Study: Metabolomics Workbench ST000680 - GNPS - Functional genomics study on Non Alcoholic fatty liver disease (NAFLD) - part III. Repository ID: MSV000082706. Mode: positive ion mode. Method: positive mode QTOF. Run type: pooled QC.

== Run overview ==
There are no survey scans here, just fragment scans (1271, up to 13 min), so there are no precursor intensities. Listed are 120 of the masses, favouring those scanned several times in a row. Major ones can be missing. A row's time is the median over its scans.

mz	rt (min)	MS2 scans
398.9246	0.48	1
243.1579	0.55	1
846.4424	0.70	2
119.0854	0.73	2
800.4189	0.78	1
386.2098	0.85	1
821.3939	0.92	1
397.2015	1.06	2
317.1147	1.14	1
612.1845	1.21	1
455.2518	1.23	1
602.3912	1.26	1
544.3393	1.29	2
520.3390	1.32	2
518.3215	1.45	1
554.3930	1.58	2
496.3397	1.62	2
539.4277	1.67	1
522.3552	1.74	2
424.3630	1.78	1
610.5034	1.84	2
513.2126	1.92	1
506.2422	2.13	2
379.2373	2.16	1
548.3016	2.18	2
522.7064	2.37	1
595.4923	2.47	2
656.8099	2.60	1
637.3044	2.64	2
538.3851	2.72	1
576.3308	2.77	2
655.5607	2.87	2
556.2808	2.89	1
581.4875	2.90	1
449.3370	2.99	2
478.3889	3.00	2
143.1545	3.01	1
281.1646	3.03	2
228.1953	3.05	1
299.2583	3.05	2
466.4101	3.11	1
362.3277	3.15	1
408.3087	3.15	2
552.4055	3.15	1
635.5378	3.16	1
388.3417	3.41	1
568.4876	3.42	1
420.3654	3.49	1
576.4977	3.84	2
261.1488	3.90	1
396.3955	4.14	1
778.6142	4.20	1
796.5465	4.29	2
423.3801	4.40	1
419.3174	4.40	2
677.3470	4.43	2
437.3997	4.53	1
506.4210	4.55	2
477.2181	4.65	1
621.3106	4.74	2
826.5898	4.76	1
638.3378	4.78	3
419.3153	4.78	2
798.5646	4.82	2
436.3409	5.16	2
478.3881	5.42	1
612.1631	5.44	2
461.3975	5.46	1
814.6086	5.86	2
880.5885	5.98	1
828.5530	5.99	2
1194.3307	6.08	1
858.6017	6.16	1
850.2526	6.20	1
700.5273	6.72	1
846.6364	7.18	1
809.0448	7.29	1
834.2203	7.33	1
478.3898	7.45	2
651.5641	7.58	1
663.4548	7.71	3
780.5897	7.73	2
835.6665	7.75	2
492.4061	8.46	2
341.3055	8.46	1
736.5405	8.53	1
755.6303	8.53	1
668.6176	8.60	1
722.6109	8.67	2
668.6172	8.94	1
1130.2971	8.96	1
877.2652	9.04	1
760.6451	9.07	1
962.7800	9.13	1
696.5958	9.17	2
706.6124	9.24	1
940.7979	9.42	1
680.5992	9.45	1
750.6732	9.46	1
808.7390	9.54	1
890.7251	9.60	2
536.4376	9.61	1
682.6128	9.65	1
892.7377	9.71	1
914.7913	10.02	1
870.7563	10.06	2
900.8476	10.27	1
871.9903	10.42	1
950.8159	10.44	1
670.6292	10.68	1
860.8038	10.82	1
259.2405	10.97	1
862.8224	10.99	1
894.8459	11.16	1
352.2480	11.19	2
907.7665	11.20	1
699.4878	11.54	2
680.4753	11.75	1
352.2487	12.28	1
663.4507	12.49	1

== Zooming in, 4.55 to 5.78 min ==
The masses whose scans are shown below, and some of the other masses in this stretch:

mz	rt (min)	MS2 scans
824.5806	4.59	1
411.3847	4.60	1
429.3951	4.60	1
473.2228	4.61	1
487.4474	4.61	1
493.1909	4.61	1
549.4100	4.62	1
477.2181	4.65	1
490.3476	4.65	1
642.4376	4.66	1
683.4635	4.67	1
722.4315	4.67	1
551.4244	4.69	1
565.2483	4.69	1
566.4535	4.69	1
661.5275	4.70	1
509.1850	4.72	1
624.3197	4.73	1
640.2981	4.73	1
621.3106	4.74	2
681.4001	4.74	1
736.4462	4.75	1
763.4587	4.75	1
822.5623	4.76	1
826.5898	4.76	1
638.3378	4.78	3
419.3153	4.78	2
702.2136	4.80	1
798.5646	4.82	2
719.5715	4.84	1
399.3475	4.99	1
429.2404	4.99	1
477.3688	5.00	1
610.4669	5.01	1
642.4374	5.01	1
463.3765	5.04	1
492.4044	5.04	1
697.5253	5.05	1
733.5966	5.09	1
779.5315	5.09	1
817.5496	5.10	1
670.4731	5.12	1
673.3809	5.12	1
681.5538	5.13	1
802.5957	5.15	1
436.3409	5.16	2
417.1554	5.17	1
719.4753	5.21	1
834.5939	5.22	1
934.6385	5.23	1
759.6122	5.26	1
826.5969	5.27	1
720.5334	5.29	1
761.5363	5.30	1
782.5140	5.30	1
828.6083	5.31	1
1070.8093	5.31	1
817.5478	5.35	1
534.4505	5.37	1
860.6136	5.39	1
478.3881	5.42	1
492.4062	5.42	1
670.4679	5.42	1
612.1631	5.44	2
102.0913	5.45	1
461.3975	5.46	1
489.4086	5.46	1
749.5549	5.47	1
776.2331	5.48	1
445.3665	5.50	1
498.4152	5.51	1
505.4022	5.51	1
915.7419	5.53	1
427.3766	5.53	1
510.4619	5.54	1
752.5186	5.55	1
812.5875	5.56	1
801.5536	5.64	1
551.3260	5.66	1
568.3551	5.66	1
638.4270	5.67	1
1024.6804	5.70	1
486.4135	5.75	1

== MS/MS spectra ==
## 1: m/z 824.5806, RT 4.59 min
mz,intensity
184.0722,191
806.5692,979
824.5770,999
Tentatively the lipid PC O-38:6;O2 (C46H82NO9P, [M+H]+).
Peak assignments: 184.0722 C5H15NO4P+; 806.5692 C46H81NO8P+ loss of H2O; 824.5770 C46H83NO9P+ (precursor)

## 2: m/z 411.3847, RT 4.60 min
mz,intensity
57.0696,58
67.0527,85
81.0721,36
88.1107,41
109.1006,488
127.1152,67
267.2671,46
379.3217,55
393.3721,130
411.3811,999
Ion formula C26H51O3+; adduct and structure open. Class: Fatty Acyls.
Peak assignments: 57.0696 C4H9+; 109.1006 C8H13+; 267.2671 C18H35O+ loss of C8H16O2; 393.3721 C26H49O2+ loss of H2O; 411.3811 C26H51O3+ (precursor)

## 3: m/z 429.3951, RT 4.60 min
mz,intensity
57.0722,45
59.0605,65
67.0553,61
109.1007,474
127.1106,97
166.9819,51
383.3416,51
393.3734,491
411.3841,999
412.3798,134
C26H53O4+; most likely C26H52O4 as [M+H]+. No structure assigned. Class: Fatty Acyls.
Peak assignments: 109.1007 C8H13+; 127.1106 C8H15O+; 393.3734 C26H49O2+ loss of 2 H2O; 411.3841 C26H51O3+ loss of H2O

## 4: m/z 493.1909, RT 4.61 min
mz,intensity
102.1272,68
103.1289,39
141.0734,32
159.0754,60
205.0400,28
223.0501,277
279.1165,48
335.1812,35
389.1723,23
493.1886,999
Small ions: 159.0754 C6H11N2O3+, 102.1272 C6H16N+.

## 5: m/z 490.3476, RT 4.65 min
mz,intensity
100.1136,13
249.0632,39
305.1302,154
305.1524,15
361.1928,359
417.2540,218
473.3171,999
Ion formula probably C29H49NO3P+.
Peak assignments: 305.1302 C17H22O3P+ loss of C12H27N; 361.1928 C21H30O3P+ loss of C8H19N; 417.2540 C25H38O3P+ loss of C4H11N; 473.3171 C29H46O3P+ loss of NH3

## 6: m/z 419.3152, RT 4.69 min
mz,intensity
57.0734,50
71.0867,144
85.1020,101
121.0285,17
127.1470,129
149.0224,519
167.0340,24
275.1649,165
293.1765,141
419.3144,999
Likely Diisononyl phthalate, CC(C)CCCCCCOC(=O)c1ccccc1C(=O)OCCCCCCC(C)C or a close isomer (C26H42O4, [M+H]+). Class: Benzene and substituted derivatives.
Peak assignments: 85.1020 C6H13+; 127.1470 C9H19+; 149.0224 C8H5O3+; 167.0340 C8H7O4+; 275.1649 C17H23O3+ loss of C9H20O; 419.3144 C26H43O4+ (precursor)

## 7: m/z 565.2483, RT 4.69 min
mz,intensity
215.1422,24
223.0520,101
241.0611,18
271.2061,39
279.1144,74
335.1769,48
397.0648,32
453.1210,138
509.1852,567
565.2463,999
Ion formula probably C29H43O7P2+.
Peak assignments: 215.1422 C15H19O+; 223.0520 C11H12O3P+; 271.2061 C19H27O+; 279.1144 C15H20O3P+; 453.1210 C21H27O7P2+ loss of C8H16; 509.1852 C25H35O7P2+ loss of C4H8; 565.2463 C29H43O7P2+ (precursor)

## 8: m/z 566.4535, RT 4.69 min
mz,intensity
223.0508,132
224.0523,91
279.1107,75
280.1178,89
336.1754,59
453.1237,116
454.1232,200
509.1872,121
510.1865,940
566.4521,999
Ion formula probably C30H65NO6P+.

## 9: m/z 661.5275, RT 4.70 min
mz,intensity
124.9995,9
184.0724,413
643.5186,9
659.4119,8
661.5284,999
C36H74N2O6P+; most likely C36H73N2O6P as [M+H]+. No structure assigned. Class: Sphingolipids.
Peak assignments: 184.0724 C5H15NO4P+; 661.5284 C36H74N2O6P+ (precursor)

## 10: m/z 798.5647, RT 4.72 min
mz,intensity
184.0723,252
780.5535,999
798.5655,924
C44H81NO9P+; most likely C44H80NO9P as [M+H]+. No structure assigned. Class: Glycerophospholipids.
Peak assignments: 184.0723 C5H15NO4P+; 780.5535 C44H79NO8P+ loss of H2O; 798.5655 C44H81NO9P+ (precursor)

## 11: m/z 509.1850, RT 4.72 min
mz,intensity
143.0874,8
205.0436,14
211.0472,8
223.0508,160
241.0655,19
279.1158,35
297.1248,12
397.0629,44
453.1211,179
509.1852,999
Likely metal adduct ion.

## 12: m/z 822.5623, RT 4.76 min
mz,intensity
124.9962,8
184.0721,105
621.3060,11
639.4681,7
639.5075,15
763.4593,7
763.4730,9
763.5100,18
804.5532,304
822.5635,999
Probably PC 38:6;O, C46H80NO9P, as [M+H]+.
Peak assignments: 184.0721 C5H15NO4P+; 804.5532 C46H79NO8P+ loss of H2O; 822.5635 C46H81NO9P+ (precursor)

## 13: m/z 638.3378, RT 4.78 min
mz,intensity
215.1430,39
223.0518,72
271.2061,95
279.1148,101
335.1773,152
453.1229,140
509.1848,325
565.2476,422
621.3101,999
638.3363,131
Ion formula probably C33H54NO7P2+.
Peak assignments: 223.0518 C11H12O3P+; 271.2061 C19H27O+; 453.1229 C21H27O7P2+ loss of C12H27N; 509.1848 C25H35O7P2+ loss of C8H19N; 565.2476 C29H43O7P2+ loss of C4H11N; 621.3101 C33H51O7P2+ loss of NH3; 638.3363 C33H54NO7P2+ (precursor)
Candidates for C33H50O7P2 [M+NH4]+, with the chance of each: CC(C)(C)c1ccc(OP2OCC3(CO2)COP(=O)(Oc2ccc(C(C)(C)C)cc2C(C)(C)C)OC3)c(C(C)(C)C)c1 (39%); something else (61%)

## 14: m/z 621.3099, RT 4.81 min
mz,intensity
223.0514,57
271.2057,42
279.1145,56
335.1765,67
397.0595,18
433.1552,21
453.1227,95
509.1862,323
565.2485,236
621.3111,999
C33H51O7P2+; most likely C33H50O7P2 as [M+H]+. No structure assigned. Class: Benzene and substituted derivatives.
Peak assignments: 223.0514 C11H12O3P+; 271.2057 C19H27O+; 279.1145 C15H20O3P+; 335.1765 C19H28O3P+; 397.0595 C17H19O7P2+; 433.1552 C19H31O7P2+ loss of C14H20; 453.1227 C21H27O7P2+ loss of C12H24; 509.1862 C25H35O7P2+ loss of C8H16; 565.2485 C29H43O7P2+ loss of C4H8; 621.3111 C33H51O7P2+ (precursor)

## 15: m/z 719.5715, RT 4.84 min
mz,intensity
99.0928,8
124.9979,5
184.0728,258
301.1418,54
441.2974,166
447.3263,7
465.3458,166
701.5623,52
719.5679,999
C39H80N2O7P+; most likely C39H79N2O7P as [M+H]+. No structure assigned. This scan alone may not settle the call.
Peak assignments: 184.0728 C5H15NO4P+; 441.2974 C21H46O7P+; 465.3458 C23H50N2O5P+; 701.5623 C39H78N2O6P+ loss of H2O; 719.5679 C39H80N2O7P+ (precursor)

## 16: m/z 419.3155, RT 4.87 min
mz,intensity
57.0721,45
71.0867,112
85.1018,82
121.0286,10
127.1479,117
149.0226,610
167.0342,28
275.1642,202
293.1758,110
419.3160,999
Likely Diisononyl phthalate, CC(C)CCCCCCOC(=O)c1ccccc1C(=O)OCCCCCCC(C)C or a close isomer (C26H42O4, [M+H]+). Class: Benzene and substituted derivatives.
Peak assignments: 85.1018 C6H13+; 127.1479 C9H19+; 149.0226 C8H5O3+; 167.0342 C8H7O4+; 275.1642 C17H23O3+ loss of C9H20O; 293.1758 C17H25O4+ loss of C9H18; 419.3160 C26H43O4+ (precursor)

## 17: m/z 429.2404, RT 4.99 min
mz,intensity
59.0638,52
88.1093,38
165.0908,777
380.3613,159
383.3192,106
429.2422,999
C24H38KO4+; most likely C24H38O4 as [M+K]+. No structure assigned. Another ion of the same compound would help confirm this.
Peak assignments: 165.0908 C10H13O2+; 429.2422 C24H38KO4+ (precursor)

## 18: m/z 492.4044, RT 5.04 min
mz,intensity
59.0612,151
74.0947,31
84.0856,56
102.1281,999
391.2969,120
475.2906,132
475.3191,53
Small ions: 102.1281 C6H16N+, 59.0612 C2H7N2+.

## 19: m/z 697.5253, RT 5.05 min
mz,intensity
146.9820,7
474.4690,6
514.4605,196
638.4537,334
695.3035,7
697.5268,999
[M+Na]+ of SM 32:1;O2, C37H75N2O6P.
Peak assignments: 638.4537 C34H66NNaO6P+ loss of C3H9N; 697.5268 C37H75N2NaO6P+ (precursor)

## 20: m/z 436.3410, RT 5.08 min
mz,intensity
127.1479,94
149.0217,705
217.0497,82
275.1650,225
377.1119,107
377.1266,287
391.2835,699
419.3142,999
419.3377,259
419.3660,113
Neutral losses: NH3 to 419.3142, C2H7N to 391.2835. Small ions: 127.1479 C9H19+.

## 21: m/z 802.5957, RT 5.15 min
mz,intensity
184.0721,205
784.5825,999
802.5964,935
Probably PC 36:2;O, C44H84NO9P, as [M+H]+. This scan alone may not settle the call.
Peak assignments: 184.0721 C5H15NO4P+; 784.5825 C44H83NO8P+ loss of H2O; 802.5964 C44H85NO9P+ (precursor)

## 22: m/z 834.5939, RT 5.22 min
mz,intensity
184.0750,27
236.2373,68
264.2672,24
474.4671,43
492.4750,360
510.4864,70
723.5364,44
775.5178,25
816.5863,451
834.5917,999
Tentatively the lipid Hex2Cer 32:1;O2 (C44H83NO13, [M+H]+).
Peak assignments: 184.0750 C12H10NO+; 236.2373 C16H30N+; 264.2672 C18H34N+; 474.4671 C32H60NO+; 492.4750 C32H62NO2+; 510.4864 C32H64NO3+; 723.5364 C42H75O9+; 775.5178 C41H75O13+ loss of C3H9N; 816.5863 C44H82NO12+ loss of H2O; 834.5917 C44H84NO13+ (precursor)

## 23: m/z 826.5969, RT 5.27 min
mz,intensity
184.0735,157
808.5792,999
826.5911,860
Probably PC 38:4;O, C46H84NO9P, as [M+H]+.
Peak assignments: 184.0735 C5H15NO4P+; 808.5792 C46H83NO8P+ loss of H2O; 826.5911 C46H85NO9P+ (precursor)

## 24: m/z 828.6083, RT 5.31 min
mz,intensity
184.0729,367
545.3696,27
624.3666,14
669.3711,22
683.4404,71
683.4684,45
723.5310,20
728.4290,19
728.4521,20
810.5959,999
Tentatively the lipid PC 38:3;O (C46H86NO9P, [M+H]+).
Peak assignments: 184.0729 C5H15NO4P+; 810.5959 C46H85NO8P+ loss of H2O

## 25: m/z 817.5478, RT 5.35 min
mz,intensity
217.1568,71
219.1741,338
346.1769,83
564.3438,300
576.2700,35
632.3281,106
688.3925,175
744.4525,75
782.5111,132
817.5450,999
C48H73N4O7+; most likely C48H69N3O7 as [M+NH4]+. No structure assigned. Class: Benzene and substituted derivatives.
Peak assignments: 217.1568 C13H19N3+•; 219.1741 C15H23O+; 564.3438 C33H46N3O5+; 576.2700 C32H38N3O7+; 632.3281 C36H46N3O7+ loss of C12H27N; 688.3925 C40H54N3O7+ loss of C8H19N; 744.4525 C44H62N3O7+ loss of C4H11N; 782.5111 C48H68N3O6+ loss of H2O + NH3; 817.5450 C48H73N4O7+ (precursor)
Candidates for C48H69N3O7 [M+NH4]+, with the chance of each: CC(C)(C)c1cc(Cn2c(=O)n(Cc3cc(C(C)(C)C)c(O)c(C(C)(C)C)c3)c(=O)n(C(O)c3cc(C(C)(C)C)c(O)c(C(C)(C)C)c3)c2=O)cc(C(C)(C)C)c1O (in silico) (12%); CC(C)(C)c1cc(Cn2c(=O)n(Cc3cc(C(C)(C)C)c(O)c(C(C)(C)C)c3)c(=O)n(Cc3cc(C(C)(C)C)c(O)c(C(C)(C)CO)c3)c2=O)cc(C(C)(C)C)c1O (in silico) (4%); something else (84%)

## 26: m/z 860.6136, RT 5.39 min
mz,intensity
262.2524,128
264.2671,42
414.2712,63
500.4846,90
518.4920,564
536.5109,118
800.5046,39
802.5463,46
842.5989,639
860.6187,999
Level 3: C46H85NO13 | [M+H]+ | Hex2Cer 34:2;O2 or isomer. Compound class: dihexosylceramide.
Peak assignments: 262.2524 C18H32N+; 264.2671 C18H34N+; 500.4846 C34H62NO+; 518.4920 C34H64NO2+; 842.5989 C46H84NO12+ loss of H2O

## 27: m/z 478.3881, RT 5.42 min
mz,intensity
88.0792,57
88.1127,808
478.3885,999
Ion formula probably C29H52NO4+.
Peak assignments: 88.1127 C5H14N+; 478.3885 C29H52NO4+ (precursor)

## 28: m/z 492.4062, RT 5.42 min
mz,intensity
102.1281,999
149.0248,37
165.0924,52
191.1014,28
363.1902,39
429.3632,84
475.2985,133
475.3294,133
Tentative formulas, best first: C30H54NO4+ 0.39. Small ions: 102.1281 C6H16N+.

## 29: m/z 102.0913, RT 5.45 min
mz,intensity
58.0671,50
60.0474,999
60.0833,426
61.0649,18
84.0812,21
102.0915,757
Ion formula probably C5H12NO+.

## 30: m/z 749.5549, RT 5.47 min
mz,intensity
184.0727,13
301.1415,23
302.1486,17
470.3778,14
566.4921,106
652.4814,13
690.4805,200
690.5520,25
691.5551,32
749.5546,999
C41H79N2NaO6P+; most likely C41H79N2O6P as [M+Na]+. No structure assigned. Class: Sphingolipids.
Peak assignments: 302.1486 C12H26NNaO4P+; 690.4805 C38H70NNaO6P+ loss of C3H9N; 690.5520 C40H78NNaO4P+ loss of CHNO2; 749.5546 C41H79N2NaO6P+ (precursor)

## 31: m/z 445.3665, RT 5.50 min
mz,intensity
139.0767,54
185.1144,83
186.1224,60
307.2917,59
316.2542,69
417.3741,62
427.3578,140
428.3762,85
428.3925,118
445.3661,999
Ion formula probably C29H49O3+.

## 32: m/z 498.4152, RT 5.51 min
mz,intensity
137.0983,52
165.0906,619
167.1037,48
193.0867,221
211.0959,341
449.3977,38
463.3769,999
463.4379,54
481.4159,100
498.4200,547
Tentative formulas, best first: C29H56NO5+ 0.77. If C29H56NO5+: assigned ions: 463.3769 C29H51O4+, 211.0959 C11H15O4+, 193.0867 C11H13O3+, 165.0906 C10H13O2+. Neutral losses: H2O + NH3 to 463.3769.

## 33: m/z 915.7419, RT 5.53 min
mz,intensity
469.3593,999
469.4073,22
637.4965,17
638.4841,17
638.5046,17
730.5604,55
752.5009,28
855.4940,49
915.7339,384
Ion formula probably C58H100NaO6+. This scan alone may not settle the call. Some main peaks are unassigned, so the spectrum may be mixed.

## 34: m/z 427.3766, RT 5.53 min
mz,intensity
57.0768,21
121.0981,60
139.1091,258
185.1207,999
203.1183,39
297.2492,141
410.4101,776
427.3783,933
Ion formula C26H51O4+; adduct and structure open. This scan alone may not settle the call. Some main peaks are unassigned, so the spectrum may be mixed.

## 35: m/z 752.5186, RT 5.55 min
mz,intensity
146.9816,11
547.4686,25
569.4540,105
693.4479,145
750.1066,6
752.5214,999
C40H76NNaO8P+; most likely C40H76NO8P as [M+Na]+. No structure assigned. Class: Glycerophospholipids.
Peak assignments: 146.9816 C2H5NaO4P+; 693.4479 C37H67NaO8P+ loss of C3H9N; 752.5214 C40H76NNaO8P+ (precursor)

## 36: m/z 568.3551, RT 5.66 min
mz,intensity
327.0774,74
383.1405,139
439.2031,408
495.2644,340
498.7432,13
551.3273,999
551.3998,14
C34H51NO4P+; most likely C34H47O4P as [M+NH4]+. No structure assigned.
Peak assignments: 327.0774 C18H16O4P+; 383.1405 C22H24O4P+ loss of C12H27N; 439.2031 C26H32O4P+ loss of C8H19N; 495.2644 C30H40O4P+ loss of C4H11N; 551.3273 C34H48O4P+ loss of NH3
Candidates for C34H47O4P [M+NH4]+, with the chance of each: bis(2,4-ditert-butylphenyl) phenyl phosphate, CC(C)(C)c1ccc(OP(=O)(Oc2ccccc2)Oc2ccc(C(C)(C)C)cc2C(C)(C)C)c(C(C)(C)C)c1 (22%); CC(C)(C)c1ccc(OP(=O)(Oc2ccc(C(C)(C)C)cc2)Oc2ccc(C(C)(C)C)cc2C(C)(C)C)cc1 (in silico) (12%); something else (66%)

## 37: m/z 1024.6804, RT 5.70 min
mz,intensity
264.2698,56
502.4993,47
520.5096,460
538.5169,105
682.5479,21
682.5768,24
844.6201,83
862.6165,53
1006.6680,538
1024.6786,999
C52H98NO18+; most likely C52H97NO18 as [M+H]+. No structure assigned. Class: Sphingolipids.
Peak assignments: 264.2698 C18H34N+; 502.4993 C34H64NO+; 844.6201 C47H88O12+•; 1006.6680 C52H96NO17+ loss of H2O; 1024.6786 C52H98NO18+ (precursor)
Candidates for C52H97NO18 [M+H]+, with the chance of each: CCCCCCCCCCCCCC=CC(O)C(COC1OC(CO)C(OC2OC(CO)C(OC3OC(CO)C(O)C(O)C3O)C(O)C2O)C(O)C1O)NC(=O)CCCCCCCCCCCCCCC (27%); iGb3Cer d18:1/16:0, CCCCCCCCCCCCCC=CC(O)C(COC1OC(CO)C(OC2OC(CO)C(O)C(OC3OC(CO)C(O)C(O)C3O)C2O)C(O)C1O)NC(=O)CCCCCCCCCCCCCCC (7%); CCCCCCCCCCCCCC=CC(O)C(COC1OC(COC2OC(COC3OC(CO)C(O)C(O)C3O)C(O)C(O)C2O)C(O)C(O)C1O)NC(=O)CCCCCCCCCCCCCCC (4%); something else (62%)

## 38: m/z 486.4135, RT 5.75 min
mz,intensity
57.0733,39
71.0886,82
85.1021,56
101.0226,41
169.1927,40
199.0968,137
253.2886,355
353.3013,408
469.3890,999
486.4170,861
C28H56NO5+; most likely C28H52O5 as [M+NH4]+. No structure assigned.
Peak assignments: 101.0226 C4H5O3+; 199.0968 C10H15O4+; 253.2886 C18H37+; 469.3890 C28H53O5+ loss of NH3; 486.4170 C28H56NO5+ (precursor)

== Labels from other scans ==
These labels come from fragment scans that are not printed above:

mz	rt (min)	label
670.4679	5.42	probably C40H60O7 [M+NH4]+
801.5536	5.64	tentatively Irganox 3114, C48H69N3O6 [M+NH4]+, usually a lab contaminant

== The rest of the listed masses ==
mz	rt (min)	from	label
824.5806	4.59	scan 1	tentatively PC O-38:6;O2, C46H82NO9P [M+H]+
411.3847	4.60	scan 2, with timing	probably [M+H-H2O]+ of the molecule that gives 429.3951 (C26H52O4)
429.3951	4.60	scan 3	probably C26H52O4 [M+H]+
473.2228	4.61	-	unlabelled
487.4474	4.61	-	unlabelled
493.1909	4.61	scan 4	unlabelled
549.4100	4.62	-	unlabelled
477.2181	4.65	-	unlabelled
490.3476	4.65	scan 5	tentatively C29H49NO3P+
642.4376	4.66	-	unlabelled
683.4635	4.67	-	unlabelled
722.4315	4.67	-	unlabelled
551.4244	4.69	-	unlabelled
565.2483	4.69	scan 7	tentatively C29H43O7P2+
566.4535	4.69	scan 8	tentatively C30H65NO6P+
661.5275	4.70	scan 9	probably C36H73N2O6P [M+H]+
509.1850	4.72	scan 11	probably a metal adduct ion
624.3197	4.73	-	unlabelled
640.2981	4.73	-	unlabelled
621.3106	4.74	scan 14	probably C33H50O7P2 [M+H]+
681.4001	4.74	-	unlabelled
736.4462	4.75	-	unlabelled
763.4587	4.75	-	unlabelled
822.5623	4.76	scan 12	likely PC 38:6;O, C46H80NO9P [M+H]+
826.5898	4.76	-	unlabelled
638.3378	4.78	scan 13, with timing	probably [M+NH4]+ of the molecule that gives 621.3106 (C33H50O7P2)
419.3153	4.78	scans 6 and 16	likely Diisononyl phthalate or an isomer, C26H42O4 [M+H]+, usually a lab contaminant
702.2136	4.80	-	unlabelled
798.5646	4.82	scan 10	probably C44H80NO9P [M+H]+
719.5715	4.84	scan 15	probably C39H79N2O7P [M+H]+
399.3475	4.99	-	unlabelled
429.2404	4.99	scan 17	probably C24H38O4 [M+K]+
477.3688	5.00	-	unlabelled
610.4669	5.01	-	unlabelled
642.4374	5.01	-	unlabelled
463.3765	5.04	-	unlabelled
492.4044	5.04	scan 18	unlabelled
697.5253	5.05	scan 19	SM 32:1;O2, C37H75N2O6P [M+Na]+
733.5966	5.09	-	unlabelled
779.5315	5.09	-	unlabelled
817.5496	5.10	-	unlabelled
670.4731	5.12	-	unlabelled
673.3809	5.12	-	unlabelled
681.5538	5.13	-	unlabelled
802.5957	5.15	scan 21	likely PC 36:2;O, C44H84NO9P [M+H]+
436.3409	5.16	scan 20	unlabelled
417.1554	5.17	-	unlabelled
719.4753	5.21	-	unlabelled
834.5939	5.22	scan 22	tentatively Hex2Cer 32:1;O2, C44H83NO13 [M+H]+
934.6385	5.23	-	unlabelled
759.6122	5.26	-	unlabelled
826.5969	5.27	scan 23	likely PC 38:4;O, C46H84NO9P [M+H]+
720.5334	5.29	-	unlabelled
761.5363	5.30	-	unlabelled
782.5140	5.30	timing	probably [M+H-H2O]+ of the molecule that gives 817.5478 (C48H69N3O7)
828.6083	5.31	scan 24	tentatively PC 38:3;O, C46H86NO9P [M+H]+
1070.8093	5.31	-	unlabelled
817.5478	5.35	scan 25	probably C48H69N3O7 [M+NH4]+
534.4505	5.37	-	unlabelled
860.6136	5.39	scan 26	tentatively Hex2Cer 34:2;O2 or an isomer, C46H85NO13 [M+H]+
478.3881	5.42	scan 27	tentatively C29H52NO4+
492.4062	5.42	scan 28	unlabelled
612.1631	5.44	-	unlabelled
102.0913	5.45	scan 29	tentatively C5H12NO+
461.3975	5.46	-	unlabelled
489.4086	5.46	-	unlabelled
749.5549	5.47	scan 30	probably C41H79N2O6P [M+Na]+
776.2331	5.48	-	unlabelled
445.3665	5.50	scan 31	tentatively C29H49O3+
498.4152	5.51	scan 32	unlabelled
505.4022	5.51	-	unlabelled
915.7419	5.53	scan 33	tentatively C58H100NaO6+ (the spectrum may be mixed)
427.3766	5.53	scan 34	probably C26H51O4+ (the spectrum may be mixed)
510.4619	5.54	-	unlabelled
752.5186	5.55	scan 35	probably C40H76NO8P [M+Na]+
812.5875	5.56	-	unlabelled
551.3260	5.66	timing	probably [M+H]+ of the molecule that gives 568.3551 (C34H47O4P)
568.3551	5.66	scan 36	probably C34H47O4P [M+NH4]+
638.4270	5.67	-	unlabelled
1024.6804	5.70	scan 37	probably C52H97NO18 [M+H]+
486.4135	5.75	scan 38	probably C28H52O5 [M+NH4]+

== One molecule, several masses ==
- At 4.60 min, 2 masses probably come from one molecule, C26H52O4: 429.3951 [M+H]+ and 411.3847 [M+H-H2O]+.
- At 4.74 min, 2 masses probably come from one molecule, C33H50O7P2: 621.3106 [M+H]+ and 638.3378 [M+NH4]+.
- At 5.35 min, 2 masses probably come from one molecule, C48H69N3O7: 817.5478 [M+NH4]+ and 782.5140 [M+H-H2O]+.
- At 5.66 min, 2 masses probably come from one molecule, C34H47O4P: 568.3551 [M+NH4]+ and 551.3260 [M+H]+.